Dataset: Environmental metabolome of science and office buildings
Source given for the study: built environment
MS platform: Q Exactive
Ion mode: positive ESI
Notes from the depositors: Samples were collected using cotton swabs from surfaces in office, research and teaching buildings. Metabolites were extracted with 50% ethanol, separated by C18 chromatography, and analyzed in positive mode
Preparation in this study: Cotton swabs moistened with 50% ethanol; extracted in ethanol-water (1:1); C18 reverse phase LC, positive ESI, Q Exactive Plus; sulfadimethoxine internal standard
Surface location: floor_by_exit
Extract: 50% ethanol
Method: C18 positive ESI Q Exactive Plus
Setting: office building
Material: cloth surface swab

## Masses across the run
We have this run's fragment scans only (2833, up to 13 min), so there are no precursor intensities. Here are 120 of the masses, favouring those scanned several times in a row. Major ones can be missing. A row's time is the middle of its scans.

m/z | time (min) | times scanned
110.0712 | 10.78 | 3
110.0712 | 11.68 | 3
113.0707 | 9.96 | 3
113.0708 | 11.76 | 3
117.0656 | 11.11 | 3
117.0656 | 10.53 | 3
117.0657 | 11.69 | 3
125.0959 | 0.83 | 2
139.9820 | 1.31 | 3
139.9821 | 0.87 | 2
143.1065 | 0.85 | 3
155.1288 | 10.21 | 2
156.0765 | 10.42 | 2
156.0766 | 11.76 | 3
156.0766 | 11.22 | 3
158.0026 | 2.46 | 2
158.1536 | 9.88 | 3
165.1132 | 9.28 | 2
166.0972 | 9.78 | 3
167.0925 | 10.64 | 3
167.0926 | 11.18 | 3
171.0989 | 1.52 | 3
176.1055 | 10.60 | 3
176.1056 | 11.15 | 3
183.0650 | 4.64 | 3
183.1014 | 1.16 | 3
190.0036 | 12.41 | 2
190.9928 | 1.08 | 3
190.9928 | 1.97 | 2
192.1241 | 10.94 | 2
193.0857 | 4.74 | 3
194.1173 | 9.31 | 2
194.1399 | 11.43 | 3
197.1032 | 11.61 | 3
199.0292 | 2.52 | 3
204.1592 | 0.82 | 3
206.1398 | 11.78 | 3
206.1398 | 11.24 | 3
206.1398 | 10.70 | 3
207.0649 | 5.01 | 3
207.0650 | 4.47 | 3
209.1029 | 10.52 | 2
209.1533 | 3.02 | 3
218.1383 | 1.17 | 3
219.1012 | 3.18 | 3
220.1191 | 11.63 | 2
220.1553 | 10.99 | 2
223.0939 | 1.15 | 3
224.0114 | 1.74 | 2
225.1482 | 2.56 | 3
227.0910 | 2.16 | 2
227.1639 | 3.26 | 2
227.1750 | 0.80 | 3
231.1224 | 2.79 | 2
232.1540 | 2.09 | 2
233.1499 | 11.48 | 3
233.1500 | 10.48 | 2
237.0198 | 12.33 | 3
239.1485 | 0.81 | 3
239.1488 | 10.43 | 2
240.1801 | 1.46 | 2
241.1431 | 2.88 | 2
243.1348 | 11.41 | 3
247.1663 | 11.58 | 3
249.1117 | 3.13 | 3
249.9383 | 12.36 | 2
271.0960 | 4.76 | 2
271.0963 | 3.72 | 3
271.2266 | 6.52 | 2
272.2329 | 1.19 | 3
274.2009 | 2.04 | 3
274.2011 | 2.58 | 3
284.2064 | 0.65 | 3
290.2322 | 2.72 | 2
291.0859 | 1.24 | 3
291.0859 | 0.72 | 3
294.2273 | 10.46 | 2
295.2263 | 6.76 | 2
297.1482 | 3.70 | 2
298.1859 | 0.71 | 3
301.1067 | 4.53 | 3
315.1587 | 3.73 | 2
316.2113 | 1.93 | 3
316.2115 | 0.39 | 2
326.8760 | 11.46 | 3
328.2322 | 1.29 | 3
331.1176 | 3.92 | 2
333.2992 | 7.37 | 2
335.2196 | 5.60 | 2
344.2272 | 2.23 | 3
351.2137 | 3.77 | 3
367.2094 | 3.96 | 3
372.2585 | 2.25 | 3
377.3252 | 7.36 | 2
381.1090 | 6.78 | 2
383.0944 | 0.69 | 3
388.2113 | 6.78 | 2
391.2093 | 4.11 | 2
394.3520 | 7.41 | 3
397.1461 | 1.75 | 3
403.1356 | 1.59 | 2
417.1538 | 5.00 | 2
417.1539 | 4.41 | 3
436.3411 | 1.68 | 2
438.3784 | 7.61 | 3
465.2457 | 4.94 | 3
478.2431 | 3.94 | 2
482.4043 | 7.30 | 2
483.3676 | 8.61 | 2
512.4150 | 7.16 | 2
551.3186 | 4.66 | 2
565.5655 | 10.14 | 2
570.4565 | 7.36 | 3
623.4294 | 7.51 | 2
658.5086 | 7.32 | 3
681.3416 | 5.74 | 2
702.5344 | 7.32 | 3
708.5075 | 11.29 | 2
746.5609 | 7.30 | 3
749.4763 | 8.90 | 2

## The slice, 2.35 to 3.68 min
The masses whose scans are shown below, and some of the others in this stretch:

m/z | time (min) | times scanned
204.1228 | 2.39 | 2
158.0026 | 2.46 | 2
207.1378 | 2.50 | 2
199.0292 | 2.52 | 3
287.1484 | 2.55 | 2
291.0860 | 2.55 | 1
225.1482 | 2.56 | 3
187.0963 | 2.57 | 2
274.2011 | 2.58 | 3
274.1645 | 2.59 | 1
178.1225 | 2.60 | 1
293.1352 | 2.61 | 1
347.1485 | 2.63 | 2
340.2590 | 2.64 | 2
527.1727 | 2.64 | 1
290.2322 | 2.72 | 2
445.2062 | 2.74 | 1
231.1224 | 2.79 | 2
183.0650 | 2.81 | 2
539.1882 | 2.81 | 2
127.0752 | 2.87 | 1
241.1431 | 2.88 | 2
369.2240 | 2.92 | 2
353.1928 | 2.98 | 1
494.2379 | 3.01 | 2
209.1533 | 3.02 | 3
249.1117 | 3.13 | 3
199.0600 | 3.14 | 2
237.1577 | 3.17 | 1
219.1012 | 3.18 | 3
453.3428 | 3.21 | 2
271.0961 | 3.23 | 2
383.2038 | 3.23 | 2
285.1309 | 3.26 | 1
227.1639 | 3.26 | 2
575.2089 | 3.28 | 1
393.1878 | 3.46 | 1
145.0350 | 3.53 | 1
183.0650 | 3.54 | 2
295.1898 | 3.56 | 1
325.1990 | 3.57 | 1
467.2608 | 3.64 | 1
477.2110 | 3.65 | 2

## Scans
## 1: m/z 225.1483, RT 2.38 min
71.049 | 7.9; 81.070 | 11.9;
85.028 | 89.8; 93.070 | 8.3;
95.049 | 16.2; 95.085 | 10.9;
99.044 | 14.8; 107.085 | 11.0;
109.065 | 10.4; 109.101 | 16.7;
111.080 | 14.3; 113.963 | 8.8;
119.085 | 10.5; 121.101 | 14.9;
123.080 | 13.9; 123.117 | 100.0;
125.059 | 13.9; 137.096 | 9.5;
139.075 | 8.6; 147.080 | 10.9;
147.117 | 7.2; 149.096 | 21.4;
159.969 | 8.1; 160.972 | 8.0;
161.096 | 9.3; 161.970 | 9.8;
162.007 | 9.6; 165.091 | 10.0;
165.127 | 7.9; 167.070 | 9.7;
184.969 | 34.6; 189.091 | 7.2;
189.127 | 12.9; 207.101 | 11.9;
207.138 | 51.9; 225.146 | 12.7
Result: Composition C13H21O3+; not identified further. Estimated probability 1.00.
Assigned peaks: 225.146: C13H21O3+ precursor; 207.138: C13H19O2+ loss of H2O; 189.127: C13H17O+ loss of 2 H2O; 167.070: C9H11O3+ loss of C4H10; 165.127: C11H17O+ loss of C2H4O2; 165.091: C10H13O2+ loss of C3H8O; 161.096: C11H13O+; 149.096: C10H13O+ loss of C3H8O2; 147.117: C11H15+ loss of C2H6O3; 147.080: C10H11O+; 139.075: C8H11O2+ loss of C5H10O; 137.096: C9H13O+ loss of C4H8O2; 125.059: C7H9O2+; 123.117: C9H15+; 123.080: C8H11O+; 121.101: C9H13+; 119.085: C9H11+; 111.080: C7H11O+; 109.101: C8H13+; 109.065: C7H9O+; 107.085: C8H11+; 99.044: C5H7O2+; 95.085: C7H11+; 95.049: C6H7O+; 93.070: C7H9+; 85.028: C4H5O2+; 81.070: C6H9+; 71.049: C4H7O+

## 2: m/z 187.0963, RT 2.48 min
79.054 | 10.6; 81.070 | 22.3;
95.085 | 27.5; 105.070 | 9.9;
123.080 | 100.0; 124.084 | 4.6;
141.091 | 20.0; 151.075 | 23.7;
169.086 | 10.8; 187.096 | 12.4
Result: Composition C9H15O4+; not identified further. Estimated probability 1.00.
Assigned peaks: 187.096: C9H15O4+ precursor; 169.086: C9H13O3+ loss of H2O; 151.075: C9H11O2+ loss of 2 H2O; 141.091: C8H13O2+ loss of CH2O2; 123.080: C8H11O+ loss of CH2O2 + H2O; 105.070: C8H9+; 95.085: C7H11+ loss of C2H4O4; 81.070: C6H9+; 79.054: C6H7+

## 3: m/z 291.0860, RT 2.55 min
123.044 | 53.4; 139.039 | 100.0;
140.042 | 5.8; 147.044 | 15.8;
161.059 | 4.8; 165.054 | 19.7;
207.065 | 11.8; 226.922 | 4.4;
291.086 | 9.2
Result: C15H14O6, seen as [M+H]+. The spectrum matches epicatechin, Oc1cc(O)c2c(c1)OC(c1ccc(O)c(O)c1)C(O)C2 (MSI level 2). Could also be 3`,4,4`,5,7-Pentahydroxyflavan (Oc1cc(O)c2c(c1)OC(c1ccc(O)c(O)c1)CC2O). Belongs to Phenylpropanoids and polyketides > Flavonoids.
Assigned peaks: 291.086: C15H15O6+ precursor; 207.065: C11H11O4+ loss of C4H4O2; 165.054: C9H9O3+; 161.059: C10H9O2+; 147.044: C9H7O2+; 139.039: C7H7O3+; 123.044: C7H7O2+

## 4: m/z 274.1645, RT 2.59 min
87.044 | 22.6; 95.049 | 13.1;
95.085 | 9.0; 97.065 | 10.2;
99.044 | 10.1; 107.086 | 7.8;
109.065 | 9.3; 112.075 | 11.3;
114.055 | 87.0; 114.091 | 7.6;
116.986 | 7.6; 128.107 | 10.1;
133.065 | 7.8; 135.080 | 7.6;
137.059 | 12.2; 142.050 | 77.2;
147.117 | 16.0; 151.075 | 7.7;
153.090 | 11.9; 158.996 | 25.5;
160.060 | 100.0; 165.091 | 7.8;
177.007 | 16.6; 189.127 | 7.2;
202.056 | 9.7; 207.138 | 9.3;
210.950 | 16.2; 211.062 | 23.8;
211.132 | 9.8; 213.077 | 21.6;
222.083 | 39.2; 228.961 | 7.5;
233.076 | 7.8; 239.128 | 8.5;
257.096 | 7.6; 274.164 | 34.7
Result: Composition C13H24NO5+; not identified further. Estimated probability 0.93.
Assigned peaks: 274.164: C13H24NO5+ precursor; 239.128: C13H19O4+ loss of H2O + NH3; 211.132: C12H19O3+ loss of CH5NO2; 165.091: C10H13O2+; 160.060: C6H10NO4+; 153.090: C9H13O2+; 147.117: C11H15+; 137.059: C8H9O2+; 135.080: C9H11O+; 133.065: C9H9O+; 109.065: C7H9O+; 107.086: C8H11+; 99.044: C5H7O2+; 97.065: C6H9O+; 95.085: C7H11+; 95.049: C6H7O+; 87.044: C4H7O2+

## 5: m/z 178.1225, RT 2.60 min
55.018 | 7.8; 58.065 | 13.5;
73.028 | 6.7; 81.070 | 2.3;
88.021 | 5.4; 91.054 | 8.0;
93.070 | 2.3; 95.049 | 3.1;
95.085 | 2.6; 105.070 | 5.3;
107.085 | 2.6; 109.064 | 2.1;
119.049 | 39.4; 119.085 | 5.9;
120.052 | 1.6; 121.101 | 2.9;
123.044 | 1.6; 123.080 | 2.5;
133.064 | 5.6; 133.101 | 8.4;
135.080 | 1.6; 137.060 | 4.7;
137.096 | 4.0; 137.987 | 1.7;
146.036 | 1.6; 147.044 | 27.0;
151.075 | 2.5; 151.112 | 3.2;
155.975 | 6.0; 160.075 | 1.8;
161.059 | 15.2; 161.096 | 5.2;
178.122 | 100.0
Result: Composition C11H16NO+; not identified further. Estimated probability 0.94.
Assigned peaks: 178.122: C11H16NO+ precursor; 161.096: C11H13O+ loss of NH3; 151.112: C10H15O+ loss of HCN; 137.096: C9H13O+ loss of C2H3N; 135.080: C9H11O+ loss of C2H5N; 133.101: C10H13+ loss of CH3NO; 133.064: C9H9O+ loss of C2H7N; 123.080: C8H11O+ loss of C3H5N; 121.101: C9H13+ loss of C2H3NO; 119.085: C9H11+ loss of C2H5NO; 119.049: C8H7O+ loss of C3H9N; 109.064: C7H9O+ loss of C4H7N; 107.085: C8H11+ loss of C3H5NO; 105.070: C8H9+ loss of C3H7NO; 95.085: C7H11+ loss of C4H5NO; 95.049: C6H7O+ loss of C5H9N; 93.070: C7H9+ loss of C4H7NO; 91.054: C7H7+ loss of C4H9NO; 81.070: C6H9+ loss of C5H7NO; 58.065: C3H8N+; 55.018: C3H3O+
Structure candidates for C11H16NO [M]+, most likely first: trimethyl(phenacyl)azanium, C[N+](C)(C)CC(=O)c1ccccc1 33%; not listed 67%

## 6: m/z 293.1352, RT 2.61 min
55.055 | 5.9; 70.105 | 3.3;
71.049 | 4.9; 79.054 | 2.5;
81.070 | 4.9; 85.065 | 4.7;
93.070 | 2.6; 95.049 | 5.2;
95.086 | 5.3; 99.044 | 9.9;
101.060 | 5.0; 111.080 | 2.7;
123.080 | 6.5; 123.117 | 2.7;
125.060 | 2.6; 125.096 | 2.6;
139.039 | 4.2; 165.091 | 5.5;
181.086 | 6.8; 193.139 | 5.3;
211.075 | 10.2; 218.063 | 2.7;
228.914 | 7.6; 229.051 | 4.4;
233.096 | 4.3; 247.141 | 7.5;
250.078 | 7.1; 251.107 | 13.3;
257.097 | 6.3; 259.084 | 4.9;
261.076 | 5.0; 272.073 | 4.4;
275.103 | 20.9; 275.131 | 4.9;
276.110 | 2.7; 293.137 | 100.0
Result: Small ions: 165.091 C10H13O2+, 139.039 C7H7O3+, 125.096 C8H13O+, 125.060 C7H9O2+, 123.117 C9H15+, 123.080 C8H11O+, 111.080 C7H11O+, 101.060 C5H9O2+, 99.044 C5H7O2+, 95.086 C7H11+, 95.049 C6H7O+, 93.070 C7H9+, 85.065 C5H9O+, 81.070 C6H9+, 79.054 C6H7+, 71.049 C4H7O+, 55.055 C4H7+.

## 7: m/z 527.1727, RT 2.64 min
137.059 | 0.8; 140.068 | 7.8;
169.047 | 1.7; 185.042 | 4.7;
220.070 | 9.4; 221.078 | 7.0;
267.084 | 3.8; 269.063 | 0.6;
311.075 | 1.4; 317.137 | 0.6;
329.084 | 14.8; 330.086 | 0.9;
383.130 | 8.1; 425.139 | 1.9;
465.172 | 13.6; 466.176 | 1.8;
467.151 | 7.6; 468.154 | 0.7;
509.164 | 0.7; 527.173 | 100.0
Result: Ion C22H32NaO13+, likely [M+Na]+ of C22H32O13; structure open. Estimated probability 0.99. Likely class: Saccharolipids.
Assigned peaks: 527.173: C22H32NaO13+ precursor; 467.151: C20H28NaO11+ loss of C2H4O2; 465.172: C21H30NaO10+ loss of CH2O3; 383.130: C16H24NaO9+; 329.084: C12H18NaO9+; 317.137: C18H21O5+; 311.075: C14H15O8+; 269.063: C10H14NaO7+; 267.084: C11H16NaO6+; 221.078: C10H14NaO4+; 220.070: C10H13NaO4+•; 185.042: C6H10NaO5+; 169.047: C6H10NaO4+; 137.059: C8H9O2+
Structure candidates for C22H32O13 [M+Na]+, most likely first: COc1cc(CCO)cc(OC)c1OC1OC(COC(=O)CC(C)(O)CC(=O)O)C(O)C(O)C1O (in silico) 10%; COc1cc(CC(O)CO)ccc1OC1OC(COC(=O)CC(C)(O)CC(=O)O)C(O)C(O)C1O (in silico) 4%; not listed 86%

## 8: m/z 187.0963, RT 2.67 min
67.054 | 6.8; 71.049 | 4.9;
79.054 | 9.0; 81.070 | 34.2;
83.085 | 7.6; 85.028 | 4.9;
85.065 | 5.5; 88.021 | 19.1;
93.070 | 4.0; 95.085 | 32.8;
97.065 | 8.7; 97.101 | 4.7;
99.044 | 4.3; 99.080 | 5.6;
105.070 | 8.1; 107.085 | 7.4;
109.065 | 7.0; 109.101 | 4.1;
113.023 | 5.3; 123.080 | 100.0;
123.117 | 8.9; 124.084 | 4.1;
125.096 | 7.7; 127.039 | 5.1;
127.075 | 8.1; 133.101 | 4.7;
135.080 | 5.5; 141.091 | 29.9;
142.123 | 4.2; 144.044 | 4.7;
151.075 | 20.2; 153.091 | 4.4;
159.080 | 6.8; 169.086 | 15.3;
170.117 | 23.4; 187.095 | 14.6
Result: Composition C9H15O4+; not identified further. Estimated probability 1.00.
Assigned peaks: 187.095: C9H15O4+ precursor; 169.086: C9H13O3+ loss of H2O; 151.075: C9H11O2+ loss of 2 H2O; 141.091: C8H13O2+ loss of CH2O2; 127.075: C7H11O2+ loss of C2H4O2; 127.039: C6H7O3+ loss of C3H8O; 125.096: C8H13O+ loss of CH2O3; 123.080: C8H11O+ loss of CH2O2 + H2O; 113.023: C5H5O3+ loss of C4H10O; 109.101: C8H13+ loss of CH2O4; 109.065: C7H9O+ loss of C2H6O3; 107.085: C8H11+ loss of CH4O4; 105.070: C8H9+; 99.080: C6H11O+ loss of C3H4O3; 99.044: C5H7O2+ loss of C4H8O2; 97.101: C7H13+ loss of C2H2O4; 97.065: C6H9O+ loss of C3H6O3; 95.085: C7H11+ loss of C2H4O4; 93.070: C7H9+ loss of C2H6O4; 85.065: C5H9O+; 85.028: C4H5O2+; 83.085: C6H11+; 81.070: C6H9+; 79.054: C6H7+; 71.049: C4H7O+; 67.054: C5H7+

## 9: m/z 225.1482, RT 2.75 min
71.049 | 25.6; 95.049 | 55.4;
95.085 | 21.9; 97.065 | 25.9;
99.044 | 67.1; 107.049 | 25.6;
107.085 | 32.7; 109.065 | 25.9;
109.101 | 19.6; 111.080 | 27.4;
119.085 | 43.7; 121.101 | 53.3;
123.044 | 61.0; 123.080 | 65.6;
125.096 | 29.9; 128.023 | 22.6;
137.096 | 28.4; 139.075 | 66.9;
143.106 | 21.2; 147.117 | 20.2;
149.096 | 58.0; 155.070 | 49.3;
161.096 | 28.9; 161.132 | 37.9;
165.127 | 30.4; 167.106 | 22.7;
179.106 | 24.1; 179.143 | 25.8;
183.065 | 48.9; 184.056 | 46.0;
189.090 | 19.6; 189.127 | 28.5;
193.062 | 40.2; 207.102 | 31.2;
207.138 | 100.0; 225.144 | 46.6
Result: Composition C13H21O3+; not identified further. Estimated probability 1.00.
Assigned peaks: 207.138: C13H19O2+ loss of H2O; 189.127: C13H17O+ loss of 2 H2O; 179.143: C12H19O+ loss of CH2O2; 179.106: C11H15O2+ loss of C2H6O; 167.106: C10H15O2+ loss of C3H6O; 165.127: C11H17O+ loss of C2H4O2; 161.132: C12H17+ loss of CH2O2 + H2O; 161.096: C11H13O+; 155.070: C8H11O3+ loss of C5H10; 149.096: C10H13O+ loss of C3H8O2; 147.117: C11H15+ loss of C2H6O3; 143.106: C8H15O2+ loss of C5H6O; 139.075: C8H11O2+ loss of C5H10O; 137.096: C9H13O+ loss of C4H8O2; 125.096: C8H13O+; 123.080: C8H11O+; 123.044: C7H7O2+; 121.101: C9H13+; 119.085: C9H11+; 111.080: C7H11O+; 109.101: C8H13+; 109.065: C7H9O+; 107.085: C8H11+; 107.049: C7H7O+; 99.044: C5H7O2+; 97.065: C6H9O+; 95.085: C7H11+; 95.049: C6H7O+; 71.049: C4H7O+

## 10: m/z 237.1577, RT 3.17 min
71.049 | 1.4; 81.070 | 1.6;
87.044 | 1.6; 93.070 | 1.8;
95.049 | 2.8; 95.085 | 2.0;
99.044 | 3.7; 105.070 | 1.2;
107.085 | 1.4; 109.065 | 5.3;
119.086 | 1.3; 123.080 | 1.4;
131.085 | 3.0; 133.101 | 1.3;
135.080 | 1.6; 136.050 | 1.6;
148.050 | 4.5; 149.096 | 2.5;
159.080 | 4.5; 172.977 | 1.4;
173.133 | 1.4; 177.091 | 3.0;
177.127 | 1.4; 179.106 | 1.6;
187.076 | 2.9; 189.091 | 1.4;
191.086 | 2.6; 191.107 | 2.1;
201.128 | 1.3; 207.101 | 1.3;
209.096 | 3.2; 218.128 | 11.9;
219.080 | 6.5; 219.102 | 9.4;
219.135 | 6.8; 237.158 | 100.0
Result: Best ion formula, uncertain: C11H22N2NaO2+. Another ion of the same compound would help confirm this.

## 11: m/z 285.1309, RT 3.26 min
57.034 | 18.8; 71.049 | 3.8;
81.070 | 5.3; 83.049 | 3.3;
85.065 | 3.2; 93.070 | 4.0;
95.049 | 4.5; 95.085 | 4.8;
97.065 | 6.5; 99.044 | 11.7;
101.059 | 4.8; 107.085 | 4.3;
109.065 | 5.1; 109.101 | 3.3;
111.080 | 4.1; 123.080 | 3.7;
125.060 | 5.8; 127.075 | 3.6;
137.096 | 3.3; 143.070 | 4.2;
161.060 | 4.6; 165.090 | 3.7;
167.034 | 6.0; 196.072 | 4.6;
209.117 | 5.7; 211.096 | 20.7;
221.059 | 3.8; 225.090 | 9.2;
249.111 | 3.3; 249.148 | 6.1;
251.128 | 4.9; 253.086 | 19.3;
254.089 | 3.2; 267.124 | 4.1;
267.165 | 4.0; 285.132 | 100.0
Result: Small ions: 143.070 C7H11O3+, 137.096 C9H13O+, 127.075 C7H11O2+, 123.080 C8H11O+, 111.080 C7H11O+, 109.101 C8H13+, 109.065 C7H9O+, 107.085 C8H11+, 101.059 C5H9O2+, 99.044 C5H7O2+, 97.065 C6H9O+, 95.085 C7H11+, 95.049 C6H7O+, 93.070 C7H9+, 85.065 C5H9O+, 83.049 C5H7O+, 81.070 C6H9+, 71.049 C4H7O+, 57.034 C3H5O+.

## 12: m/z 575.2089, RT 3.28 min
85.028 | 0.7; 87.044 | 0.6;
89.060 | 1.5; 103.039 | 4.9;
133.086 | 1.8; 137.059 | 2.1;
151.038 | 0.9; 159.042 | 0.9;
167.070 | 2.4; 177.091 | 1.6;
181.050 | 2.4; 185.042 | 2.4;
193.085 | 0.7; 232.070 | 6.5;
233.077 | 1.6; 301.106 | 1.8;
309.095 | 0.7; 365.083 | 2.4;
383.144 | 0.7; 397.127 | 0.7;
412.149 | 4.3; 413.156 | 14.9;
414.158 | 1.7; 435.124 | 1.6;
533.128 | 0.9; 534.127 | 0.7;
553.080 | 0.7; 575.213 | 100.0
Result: Mass differences fit C6H10O5 to 413.156. Small ions: 167.070 C9H11O3+, 151.038 C8H7O3+, 133.086 C6H13O3+, 103.039 C4H7O3+, 89.060 C4H9O2+.

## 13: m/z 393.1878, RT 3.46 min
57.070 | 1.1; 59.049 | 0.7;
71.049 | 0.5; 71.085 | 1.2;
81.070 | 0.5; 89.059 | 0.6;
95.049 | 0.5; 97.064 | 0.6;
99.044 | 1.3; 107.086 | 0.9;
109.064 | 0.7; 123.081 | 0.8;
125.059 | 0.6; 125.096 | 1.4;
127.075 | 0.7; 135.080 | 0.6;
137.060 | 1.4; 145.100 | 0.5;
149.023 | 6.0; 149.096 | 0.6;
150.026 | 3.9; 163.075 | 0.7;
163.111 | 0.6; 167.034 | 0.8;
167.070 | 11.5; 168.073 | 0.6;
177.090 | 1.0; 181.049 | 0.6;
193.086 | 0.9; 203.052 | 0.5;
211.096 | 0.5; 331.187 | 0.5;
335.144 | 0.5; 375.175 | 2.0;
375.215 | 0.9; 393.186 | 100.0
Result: Reads as metal adduct ion. Estimated probability 0.52.

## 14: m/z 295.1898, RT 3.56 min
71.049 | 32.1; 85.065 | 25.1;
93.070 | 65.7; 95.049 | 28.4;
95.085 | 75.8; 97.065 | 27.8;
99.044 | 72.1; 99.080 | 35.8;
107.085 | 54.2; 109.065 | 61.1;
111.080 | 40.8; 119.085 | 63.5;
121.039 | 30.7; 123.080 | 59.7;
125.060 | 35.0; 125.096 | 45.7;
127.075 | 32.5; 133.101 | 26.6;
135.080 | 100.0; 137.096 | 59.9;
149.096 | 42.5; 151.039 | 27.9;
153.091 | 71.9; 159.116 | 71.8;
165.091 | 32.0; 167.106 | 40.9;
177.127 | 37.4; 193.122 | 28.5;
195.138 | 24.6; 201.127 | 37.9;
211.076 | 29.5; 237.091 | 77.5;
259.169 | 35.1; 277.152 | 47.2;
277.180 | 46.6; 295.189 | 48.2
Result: Ion C17H27O4+, likely [M+H]+ of C17H26O4; structure open. Estimated probability 0.80.
Assigned peaks: 295.189: C17H27O4+ precursor; 277.180: C17H25O3+ loss of H2O; 259.169: C17H23O2+ loss of 2 H2O; 201.127: C14H17O+; 195.138: C12H19O2+; 193.122: C12H17O2+; 177.127: C12H17O+; 167.106: C10H15O2+; 165.091: C10H13O2+; 159.116: C12H15+; 153.091: C9H13O2+; 151.039: C8H7O3+; 149.096: C10H13O+; 137.096: C9H13O+; 135.080: C9H11O+; 133.101: C10H13+; 127.075: C7H11O2+; 125.096: C8H13O+; 125.060: C7H9O2+; 123.080: C8H11O+; 119.085: C9H11+; 111.080: C7H11O+; 109.065: C7H9O+; 107.085: C8H11+; 99.080: C6H11O+; 99.044: C5H7O2+; 97.065: C6H9O+; 95.085: C7H11+; 95.049: C6H7O+; 93.070: C7H9+; 85.065: C5H9O+; 71.049: C4H7O+

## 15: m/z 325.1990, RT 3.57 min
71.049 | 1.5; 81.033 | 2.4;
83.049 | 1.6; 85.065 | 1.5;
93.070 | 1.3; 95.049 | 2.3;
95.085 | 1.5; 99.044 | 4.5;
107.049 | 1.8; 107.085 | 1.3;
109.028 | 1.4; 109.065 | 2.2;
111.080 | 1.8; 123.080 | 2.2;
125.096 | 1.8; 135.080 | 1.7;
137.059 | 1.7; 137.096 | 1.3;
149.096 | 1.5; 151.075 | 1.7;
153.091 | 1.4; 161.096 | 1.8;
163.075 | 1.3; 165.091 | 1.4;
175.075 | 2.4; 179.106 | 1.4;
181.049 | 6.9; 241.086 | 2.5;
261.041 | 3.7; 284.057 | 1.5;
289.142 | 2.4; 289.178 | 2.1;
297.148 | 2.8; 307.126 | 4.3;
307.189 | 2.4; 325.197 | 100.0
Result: Mass differences fit H2O to 307.189, 2 H2O to 289.178. Small ions: 165.091 C10H13O2+, 153.091 C9H13O2+, 149.096 C10H13O+, 137.096 C9H13O+, 137.059 C8H9O2+, 135.080 C9H11O+, 125.096 C8H13O+, 123.080 C8H11O+, 111.080 C7H11O+, 109.065 C7H9O+, 109.028 C6H5O2+, 107.085 C8H11+, 107.049 C7H7O+, 99.044 C5H7O2+, 95.085 C7H11+, 95.049 C6H7O+, 93.070 C7H9+, 85.065 C5H9O+, 83.049 C5H7O+, 81.033 C5H5O+, 71.049 C4H7O+.

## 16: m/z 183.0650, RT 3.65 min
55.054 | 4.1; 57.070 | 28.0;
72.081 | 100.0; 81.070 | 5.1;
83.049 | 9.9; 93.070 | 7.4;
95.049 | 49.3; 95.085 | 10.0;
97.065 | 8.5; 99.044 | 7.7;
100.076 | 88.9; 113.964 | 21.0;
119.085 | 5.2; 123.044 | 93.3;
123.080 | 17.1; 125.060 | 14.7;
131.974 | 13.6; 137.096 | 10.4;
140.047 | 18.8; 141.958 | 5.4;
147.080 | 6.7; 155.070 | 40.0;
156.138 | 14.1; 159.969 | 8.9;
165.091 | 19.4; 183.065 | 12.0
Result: Composition C9H11O4+; not identified further.

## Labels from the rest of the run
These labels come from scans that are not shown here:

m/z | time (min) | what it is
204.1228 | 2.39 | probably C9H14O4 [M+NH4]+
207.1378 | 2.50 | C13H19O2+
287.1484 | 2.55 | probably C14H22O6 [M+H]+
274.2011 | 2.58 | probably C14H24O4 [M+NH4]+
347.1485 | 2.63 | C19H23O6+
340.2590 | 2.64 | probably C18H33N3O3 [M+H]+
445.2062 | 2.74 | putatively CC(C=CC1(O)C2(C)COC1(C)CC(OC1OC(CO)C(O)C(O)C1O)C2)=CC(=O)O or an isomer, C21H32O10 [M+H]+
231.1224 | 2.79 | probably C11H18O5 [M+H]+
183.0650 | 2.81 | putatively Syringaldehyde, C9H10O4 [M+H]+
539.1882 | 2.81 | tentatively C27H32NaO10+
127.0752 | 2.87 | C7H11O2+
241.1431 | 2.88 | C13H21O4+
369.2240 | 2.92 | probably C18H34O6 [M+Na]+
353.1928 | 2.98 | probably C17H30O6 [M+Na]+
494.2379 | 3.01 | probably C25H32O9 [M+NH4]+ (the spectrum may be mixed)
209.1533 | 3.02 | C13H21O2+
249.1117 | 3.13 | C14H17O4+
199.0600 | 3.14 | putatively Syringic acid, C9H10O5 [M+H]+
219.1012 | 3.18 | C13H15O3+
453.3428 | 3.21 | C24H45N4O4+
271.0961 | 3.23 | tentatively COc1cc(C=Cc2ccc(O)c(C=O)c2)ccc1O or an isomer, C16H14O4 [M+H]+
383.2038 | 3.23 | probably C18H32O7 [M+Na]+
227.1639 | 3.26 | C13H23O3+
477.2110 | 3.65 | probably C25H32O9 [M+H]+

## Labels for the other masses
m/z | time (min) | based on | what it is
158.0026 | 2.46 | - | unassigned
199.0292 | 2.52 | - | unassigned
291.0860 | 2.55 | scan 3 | putatively epicatechin or an isomer, C15H14O6 [M+H]+
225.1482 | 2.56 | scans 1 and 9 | C13H21O3+
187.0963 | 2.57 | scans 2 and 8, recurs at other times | C9H15O4+ (perhaps background, or a peak's tail)
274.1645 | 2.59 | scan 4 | C13H24NO5+
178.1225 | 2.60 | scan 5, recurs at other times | C11H16NO+ (perhaps background, or a peak's tail)
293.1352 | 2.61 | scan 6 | unassigned
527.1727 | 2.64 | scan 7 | probably C22H32O13 [M+Na]+
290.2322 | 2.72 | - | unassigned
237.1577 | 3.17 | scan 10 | tentatively C11H22N2NaO2+
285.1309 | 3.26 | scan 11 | unassigned
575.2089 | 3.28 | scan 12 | unassigned
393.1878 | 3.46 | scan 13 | probably a metal adduct ion
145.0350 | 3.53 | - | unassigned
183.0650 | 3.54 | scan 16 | probably C9H11O4+
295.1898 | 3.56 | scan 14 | probably C17H26O4 [M+H]+
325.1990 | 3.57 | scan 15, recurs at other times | unassigned (perhaps background, or a peak's tail)
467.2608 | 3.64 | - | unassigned